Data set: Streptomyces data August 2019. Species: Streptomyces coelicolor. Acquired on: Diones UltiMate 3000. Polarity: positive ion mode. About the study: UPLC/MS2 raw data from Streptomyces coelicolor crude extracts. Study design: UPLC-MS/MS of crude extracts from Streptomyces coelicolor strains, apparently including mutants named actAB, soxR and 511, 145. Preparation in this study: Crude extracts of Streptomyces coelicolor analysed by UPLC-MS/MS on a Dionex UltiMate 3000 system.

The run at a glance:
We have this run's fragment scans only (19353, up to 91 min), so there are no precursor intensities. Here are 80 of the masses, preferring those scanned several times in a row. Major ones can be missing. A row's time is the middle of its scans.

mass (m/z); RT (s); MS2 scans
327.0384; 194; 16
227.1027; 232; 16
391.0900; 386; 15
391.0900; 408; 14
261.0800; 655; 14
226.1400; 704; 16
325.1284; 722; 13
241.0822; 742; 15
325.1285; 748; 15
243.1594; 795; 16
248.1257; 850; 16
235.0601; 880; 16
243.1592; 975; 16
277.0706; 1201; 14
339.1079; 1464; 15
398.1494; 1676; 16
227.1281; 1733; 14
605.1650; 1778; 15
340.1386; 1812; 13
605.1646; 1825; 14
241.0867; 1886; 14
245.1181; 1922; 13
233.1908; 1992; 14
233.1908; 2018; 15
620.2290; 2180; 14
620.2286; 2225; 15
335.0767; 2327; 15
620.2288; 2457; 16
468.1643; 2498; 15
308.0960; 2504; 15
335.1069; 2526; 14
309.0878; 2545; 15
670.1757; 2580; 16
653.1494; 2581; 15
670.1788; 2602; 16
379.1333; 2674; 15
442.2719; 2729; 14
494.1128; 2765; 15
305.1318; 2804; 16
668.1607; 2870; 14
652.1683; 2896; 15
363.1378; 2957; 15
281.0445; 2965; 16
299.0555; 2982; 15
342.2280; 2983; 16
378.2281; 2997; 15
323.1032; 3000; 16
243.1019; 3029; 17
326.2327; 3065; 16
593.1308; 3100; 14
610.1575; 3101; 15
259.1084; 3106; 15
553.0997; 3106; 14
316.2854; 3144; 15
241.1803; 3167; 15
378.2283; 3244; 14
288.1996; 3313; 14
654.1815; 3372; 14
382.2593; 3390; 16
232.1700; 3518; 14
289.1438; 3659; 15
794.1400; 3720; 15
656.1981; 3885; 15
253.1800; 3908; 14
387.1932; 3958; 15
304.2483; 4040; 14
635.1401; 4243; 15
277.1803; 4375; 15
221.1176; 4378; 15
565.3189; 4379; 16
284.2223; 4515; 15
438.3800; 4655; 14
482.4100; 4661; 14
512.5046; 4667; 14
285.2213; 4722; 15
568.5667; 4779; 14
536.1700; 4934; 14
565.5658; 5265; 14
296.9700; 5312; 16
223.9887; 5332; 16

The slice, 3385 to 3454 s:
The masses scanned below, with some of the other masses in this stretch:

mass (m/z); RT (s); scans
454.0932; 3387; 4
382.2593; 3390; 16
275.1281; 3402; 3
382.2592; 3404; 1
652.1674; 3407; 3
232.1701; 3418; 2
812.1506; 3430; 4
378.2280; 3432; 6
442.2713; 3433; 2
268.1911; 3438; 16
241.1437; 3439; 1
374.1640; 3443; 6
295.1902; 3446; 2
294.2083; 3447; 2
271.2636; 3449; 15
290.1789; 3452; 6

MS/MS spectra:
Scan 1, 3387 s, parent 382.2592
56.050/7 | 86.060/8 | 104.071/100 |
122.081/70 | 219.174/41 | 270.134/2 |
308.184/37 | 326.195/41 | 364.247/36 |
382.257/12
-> Ion C21H36NO5+, likely [M+H]+ of C21H35NO5; structure open. Confidence 1.00. Likely class: Benzene and substituted derivatives.
Assigned peaks:
  382.257 precursor
  364.247 C21H34NO4+
  326.195 C17H28NO5+
  308.184 C17H26NO4+
  219.174 C15H23O+
  122.081 C4H12NO3+
  104.071 C4H10NO2+
  86.060 C4H8NO+
  56.050 C3H6N+
Chance of each structure for C21H35NO5 [M+H]+:
  CC(C)(C)c1cc(CCC(=O)NC(CO)(CO)CO)cc(C(C)(C)C)c1O (in silico) 20%
  CC(C)(C)c1cc(CCC(=O)OCC(N)(CO)CO)cc(C(C)(C)C)c1O (in silico) 4%
  none of these 76%

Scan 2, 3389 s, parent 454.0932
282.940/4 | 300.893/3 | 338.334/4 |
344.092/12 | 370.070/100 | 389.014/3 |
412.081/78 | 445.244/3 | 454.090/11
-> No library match. Candidate ion formulas, none certain: C26H16NO7+ 0.44. Precursor loses C2H2O to 412.081.

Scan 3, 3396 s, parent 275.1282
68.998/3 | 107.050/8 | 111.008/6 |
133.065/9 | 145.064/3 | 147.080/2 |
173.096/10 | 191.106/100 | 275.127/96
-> The ion is C16H19O4+. Confidence 1.00.
Assigned peaks:
  275.127 precursor
  191.106 C12H15O2+
  173.096 C12H13O+
  133.065 C9H9O+
  111.008 C5H3O3+
  107.050 C7H7O+

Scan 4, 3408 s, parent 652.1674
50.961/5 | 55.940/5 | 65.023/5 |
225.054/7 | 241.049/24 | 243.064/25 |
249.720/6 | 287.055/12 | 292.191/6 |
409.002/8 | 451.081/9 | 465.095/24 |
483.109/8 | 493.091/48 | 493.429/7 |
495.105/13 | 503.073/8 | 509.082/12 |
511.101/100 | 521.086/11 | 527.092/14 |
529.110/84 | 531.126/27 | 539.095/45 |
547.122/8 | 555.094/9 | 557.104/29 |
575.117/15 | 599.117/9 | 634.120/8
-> Ion C32H30NO14+, likely [M+NH4]+ of C32H26O14; structure open. Confidence 0.95.
Assigned peaks:
  599.117 C32H23O12+
  575.117 C30H23O12+
  557.104 C30H21O11+
  555.094 C30H19O11+
  547.122 C29H23O11+
  539.095 C30H19O10+
  531.126 C29H23O10+
  529.110 C29H21O10+
  521.086 C30H17O9+
  511.101 C29H19O9+
  509.082 C21H19NO14+•
  495.105 C29H19O8+
  493.091 C29H17O8+
  409.002 C16H9O13+
  287.055 C15H11O6+
  243.064 C14H11O4+
  241.049 C14H9O4+
  225.054 C14H9O3+
  65.023 CH5O3+
Chance of each structure for C32H26O14 [M+NH4]+:
  Actinorhodin, CC1OC(CC(=O)O)Cc2c1c(O)c1c(O)c(-c3cc(=O)c4c(=O)c5c(c(=O)c=4c3=O)C(C)OC(CC(=O)O)C5)cc(O)c1c2O 22%
  CC1OC(CC(=O)O)Cc2c1c(O)c1c(O)cc(-c3cc(=O)c4c(=O)c5c(c(=O)c=4c3=O)CC(CC(=O)O)OC5C)c(O)c1c2O 9%
  none of these 69%

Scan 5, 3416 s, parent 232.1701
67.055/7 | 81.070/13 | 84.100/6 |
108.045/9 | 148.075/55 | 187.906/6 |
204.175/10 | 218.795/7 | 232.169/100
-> The ion is C15H22NO+. Confidence 1.00.
Assigned peaks:
  232.169 precursor
  204.175 C14H22N+
  148.075 C9H10NO+
  108.045 C6H6NO+
  81.070 C6H9+
  67.055 C5H7+

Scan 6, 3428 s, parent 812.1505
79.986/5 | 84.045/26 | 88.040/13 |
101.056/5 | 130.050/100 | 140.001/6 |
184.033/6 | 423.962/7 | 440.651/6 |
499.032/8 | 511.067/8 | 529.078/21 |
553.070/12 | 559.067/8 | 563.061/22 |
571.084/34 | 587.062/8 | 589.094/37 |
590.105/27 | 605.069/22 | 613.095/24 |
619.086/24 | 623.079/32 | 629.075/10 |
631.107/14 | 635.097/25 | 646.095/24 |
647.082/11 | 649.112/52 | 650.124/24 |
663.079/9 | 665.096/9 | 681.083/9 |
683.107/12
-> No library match. Formula: undetermined. Precursor loses C5H7NO3 to 683.107. Fragments with one fitting formula: 130.050 C5H8NO3+, 88.040 C3H6NO2+, 84.045 C4H6NO+.

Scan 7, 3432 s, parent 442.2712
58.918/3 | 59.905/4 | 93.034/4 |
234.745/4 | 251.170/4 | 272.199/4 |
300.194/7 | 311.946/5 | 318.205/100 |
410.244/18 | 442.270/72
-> Tentative composition C25H36N3O4+. A better scan would help confirm this. Confidence 0.78.
Assigned peaks:
  442.270 precursor
  410.244 C24H32N3O3+
  318.205 C19H28NO3+
  300.194 C19H26NO2+
  272.199 C18H26NO+

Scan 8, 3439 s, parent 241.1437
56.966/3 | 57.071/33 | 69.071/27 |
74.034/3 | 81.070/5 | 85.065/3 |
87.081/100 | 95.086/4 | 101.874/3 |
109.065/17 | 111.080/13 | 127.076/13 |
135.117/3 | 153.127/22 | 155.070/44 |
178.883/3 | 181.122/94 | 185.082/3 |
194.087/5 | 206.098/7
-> Tentative composition C13H21O4+. Confidence 0.83.
Assigned peaks:
  181.122 C11H17O2+
  155.070 C8H11O3+
  153.127 C10H17O+
  127.076 C7H11O2+
  111.080 C7H11O+
  109.065 C7H9O+
  95.086 C7H11+
  87.081 C5H11O+
  81.070 C6H9+
  69.071 C5H9+
  57.071 C4H9+
Chance of each structure for C13H20O4 [M+H]+:
  3,3-dimethyl-1,5-dioxacyclotridec-9-ene-6,13-dione, CC1(C)COC(=O)CCC=CCCC(=O)OC1 9%
  5,5-dimethyl-3,7-dioxabicyclo[7.2.2]tridecane-2,8-dione, CC1(C)COC(=O)C2CCC(CC2)C(=O)OC1 4%
  none of these 87%

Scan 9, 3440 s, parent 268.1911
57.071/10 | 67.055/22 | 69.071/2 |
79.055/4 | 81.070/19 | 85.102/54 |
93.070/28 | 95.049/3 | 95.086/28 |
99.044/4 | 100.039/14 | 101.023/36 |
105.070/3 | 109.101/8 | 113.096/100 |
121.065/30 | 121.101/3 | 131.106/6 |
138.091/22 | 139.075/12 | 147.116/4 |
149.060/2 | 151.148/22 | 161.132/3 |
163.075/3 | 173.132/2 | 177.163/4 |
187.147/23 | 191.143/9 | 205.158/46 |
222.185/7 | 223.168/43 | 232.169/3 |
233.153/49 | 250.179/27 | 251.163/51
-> The ion is C15H26NO3+. Confidence 1.00.
Assigned peaks:
  251.163 C15H23O3+
  250.179 C15H24NO2+
  233.153 C15H21O2+
  223.168 C14H23O2+
  222.185 C14H24NO+
  205.158 C14H21O+
  191.143 C13H19O+
  187.147 C14H19+
  151.148 C11H19+
  139.075 C8H11O2+
  138.091 C8H12NO+
  131.106 C7H15O2+
  121.065 C8H9O+
  113.096 C7H13O+
  109.101 C8H13+
  101.023 C4H5O3+
  100.039 C4H6NO2+
  99.044 C5H7O2+
  95.086 C7H11+
  93.070 C7H9+
  85.102 C6H13+
  81.070 C6H9+
  67.055 C5H7+
  57.071 C4H9+

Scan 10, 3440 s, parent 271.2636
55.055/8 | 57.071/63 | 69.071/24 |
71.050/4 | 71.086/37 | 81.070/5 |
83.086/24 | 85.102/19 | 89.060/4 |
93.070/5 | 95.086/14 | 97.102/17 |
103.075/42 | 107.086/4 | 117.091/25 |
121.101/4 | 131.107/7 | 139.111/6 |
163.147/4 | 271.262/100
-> Ion C17H35O2+, likely [M+H]+ of C17H34O2; structure open. Confidence 0.97. Likely class: Fatty Acyls.
Assigned peaks:
  271.262 precursor
  139.111 C9H15O+
  131.107 C7H15O2+
  121.101 C9H13+
  117.091 C6H13O2+
  107.086 C8H11+
  103.075 C5H11O2+
  97.102 C7H13+
  95.086 C7H11+
  93.070 C7H9+
  85.102 C6H13+
  83.086 C6H11+
  81.070 C6H9+
  71.086 C5H11+
  71.050 C4H7O+
  69.071 C5H9+
  57.071 C4H9+
  55.055 C4H7+
Chance of each structure for C17H34O2 [M+H]+:
  Methyl hexadecanoate, CCCCCCCCCCCCCCCC(=O)OC 38%
  none of these 62%

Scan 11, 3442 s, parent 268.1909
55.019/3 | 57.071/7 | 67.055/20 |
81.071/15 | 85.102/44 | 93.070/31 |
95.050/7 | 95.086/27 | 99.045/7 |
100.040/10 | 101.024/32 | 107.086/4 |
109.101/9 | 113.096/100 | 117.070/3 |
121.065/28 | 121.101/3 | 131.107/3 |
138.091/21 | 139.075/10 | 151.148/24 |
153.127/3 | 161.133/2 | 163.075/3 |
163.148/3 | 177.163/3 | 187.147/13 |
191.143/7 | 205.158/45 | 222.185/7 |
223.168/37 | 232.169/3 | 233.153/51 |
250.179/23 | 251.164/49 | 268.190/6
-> The ion is C15H26NO3+. Confidence 1.00.
Assigned peaks:
  268.190 precursor
  251.164 C15H23O3+
  250.179 C15H24NO2+
  233.153 C15H21O2+
  223.168 C14H23O2+
  222.185 C14H24NO+
  205.158 C14H21O+
  191.143 C13H19O+
  187.147 C14H19+
  151.148 C11H19+
  139.075 C8H11O2+
  138.091 C8H12NO+
  121.065 C8H9O+
  113.096 C7H13O+
  109.101 C8H13+
  101.024 C4H5O3+
  100.040 C4H6NO2+
  99.045 C5H7O2+
  95.086 C7H11+
  95.050 C6H7O+
  93.070 C7H9+
  85.102 C6H13+
  81.071 C6H9+
  67.055 C5H7+
  57.071 C4H9+

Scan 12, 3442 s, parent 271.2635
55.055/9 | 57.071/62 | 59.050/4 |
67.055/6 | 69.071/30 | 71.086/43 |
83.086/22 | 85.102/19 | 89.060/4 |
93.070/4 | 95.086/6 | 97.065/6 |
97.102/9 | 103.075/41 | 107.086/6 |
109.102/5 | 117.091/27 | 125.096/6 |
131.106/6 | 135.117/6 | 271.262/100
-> Ion C17H35O2+, likely [M+H]+ of C17H34O2; structure open. Confidence 0.98. Likely class: Fatty Acyls.
Assigned peaks:
  271.262 precursor
  135.117 C10H15+
  131.106 C7H15O2+
  125.096 C8H13O+
  117.091 C6H13O2+
  109.102 C8H13+
  107.086 C8H11+
  103.075 C5H11O2+
  97.102 C7H13+
  97.065 C6H9O+
  95.086 C7H11+
  93.070 C7H9+
  85.102 C6H13+
  83.086 C6H11+
  71.086 C5H11+
  69.071 C5H9+
  67.055 C5H7+
  59.050 C3H7O+
  57.071 C4H9+
Chance of each structure for C17H34O2 [M+H]+:
  Methyl hexadecanoate, CCCCCCCCCCCCCCCC(=O)OC 38%
  none of these 62%

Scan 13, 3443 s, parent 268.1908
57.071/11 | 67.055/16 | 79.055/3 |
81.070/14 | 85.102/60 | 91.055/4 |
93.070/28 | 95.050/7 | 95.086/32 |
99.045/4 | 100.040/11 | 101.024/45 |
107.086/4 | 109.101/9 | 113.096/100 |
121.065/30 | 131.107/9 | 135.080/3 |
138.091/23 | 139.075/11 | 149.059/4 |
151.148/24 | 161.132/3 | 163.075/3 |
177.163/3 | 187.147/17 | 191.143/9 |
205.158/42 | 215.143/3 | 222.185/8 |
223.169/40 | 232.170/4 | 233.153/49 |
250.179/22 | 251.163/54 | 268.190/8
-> The ion is C15H26NO3+. Confidence 1.00.
Assigned peaks:
  268.190 precursor
  251.163 C15H23O3+
  250.179 C15H24NO2+
  233.153 C15H21O2+
  232.170 C15H22NO+
  223.169 C14H23O2+
  222.185 C14H24NO+
  205.158 C14H21O+
  191.143 C13H19O+
  187.147 C14H19+
  151.148 C11H19+
  139.075 C8H11O2+
  138.091 C8H12NO+
  131.107 C7H15O2+
  121.065 C8H9O+
  113.096 C7H13O+
  109.101 C8H13+
  101.024 C4H5O3+
  100.040 C4H6NO2+
  99.045 C5H7O2+
  95.086 C7H11+
  95.050 C6H7O+
  93.070 C7H9+
  91.055 C7H7+
  85.102 C6H13+
  81.070 C6H9+
  67.055 C5H7+
  57.071 C4H9+

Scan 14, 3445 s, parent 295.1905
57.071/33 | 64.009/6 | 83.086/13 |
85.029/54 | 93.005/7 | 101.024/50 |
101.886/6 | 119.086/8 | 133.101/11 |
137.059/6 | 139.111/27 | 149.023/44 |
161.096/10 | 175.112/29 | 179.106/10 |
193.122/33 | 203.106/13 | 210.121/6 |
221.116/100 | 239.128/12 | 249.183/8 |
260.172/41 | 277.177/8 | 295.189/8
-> Ion C17H27O4+, likely [M+H]+ of C17H26O4; structure open. Confidence 0.85.
Assigned peaks:
  295.189 precursor
  239.128 C13H19O4+
  221.116 C13H17O3+
  193.122 C12H17O2+
  179.106 C11H15O2+
  175.112 C12H15O+
  161.096 C11H13O+
  149.023 C8H5O3+
  139.111 C9H15O+
  137.059 C8H9O2+
  133.101 C10H13+
  119.086 C9H11+
  101.024 C4H5O3+
  85.029 C4H5O2+
  83.086 C6H11+
  57.071 C4H9+

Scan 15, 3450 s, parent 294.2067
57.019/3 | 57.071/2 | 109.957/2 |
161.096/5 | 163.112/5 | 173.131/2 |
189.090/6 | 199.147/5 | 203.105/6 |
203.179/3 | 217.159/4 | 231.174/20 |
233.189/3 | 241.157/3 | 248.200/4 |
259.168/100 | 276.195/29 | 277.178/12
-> The ion is C17H28NO3+. Confidence 0.99.
Assigned peaks:
  277.178 C17H25O3+
  276.195 C17H26NO2+
  259.168 C17H23O2+
  248.200 C16H26NO+
  231.174 C16H23O+
  217.159 C15H21O+
  199.147 C15H19+
  163.112 C11H15O+
  161.096 C11H13O+

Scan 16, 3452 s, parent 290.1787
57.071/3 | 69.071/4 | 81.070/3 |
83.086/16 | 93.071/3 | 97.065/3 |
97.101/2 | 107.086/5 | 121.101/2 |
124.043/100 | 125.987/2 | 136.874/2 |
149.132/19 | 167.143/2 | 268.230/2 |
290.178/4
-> The ion is C14H28NO3S+. Confidence 0.99.
Assigned peaks:
  290.178 precursor
  149.132 C11H17+
  124.043 C3H10NO2S+
  107.086 C8H11+
  83.086 C6H11+
  69.071 C5H9+

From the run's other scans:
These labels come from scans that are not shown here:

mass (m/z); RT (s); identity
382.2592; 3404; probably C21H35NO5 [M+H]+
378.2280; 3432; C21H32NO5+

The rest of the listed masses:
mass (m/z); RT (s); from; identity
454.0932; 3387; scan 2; unlabelled
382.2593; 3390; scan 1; probably C21H35NO5 [M+H]+
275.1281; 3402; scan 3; C16H19O4+
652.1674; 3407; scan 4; probably C32H26O14 [M+NH4]+
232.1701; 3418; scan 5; C15H22NO+
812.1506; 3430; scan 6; unlabelled
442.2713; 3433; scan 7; tentatively C25H36N3O4+
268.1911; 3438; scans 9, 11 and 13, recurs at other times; C15H26NO3+ (perhaps background, or a peak's tail)
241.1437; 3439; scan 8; tentatively C13H21O4+
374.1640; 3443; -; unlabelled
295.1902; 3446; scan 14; probably C17H26O4 [M+H]+
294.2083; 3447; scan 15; C17H28NO3+
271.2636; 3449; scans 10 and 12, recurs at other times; probably C17H34O2 [M+H]+ (perhaps background, or a peak's tail)
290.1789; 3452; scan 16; C14H28NO3S+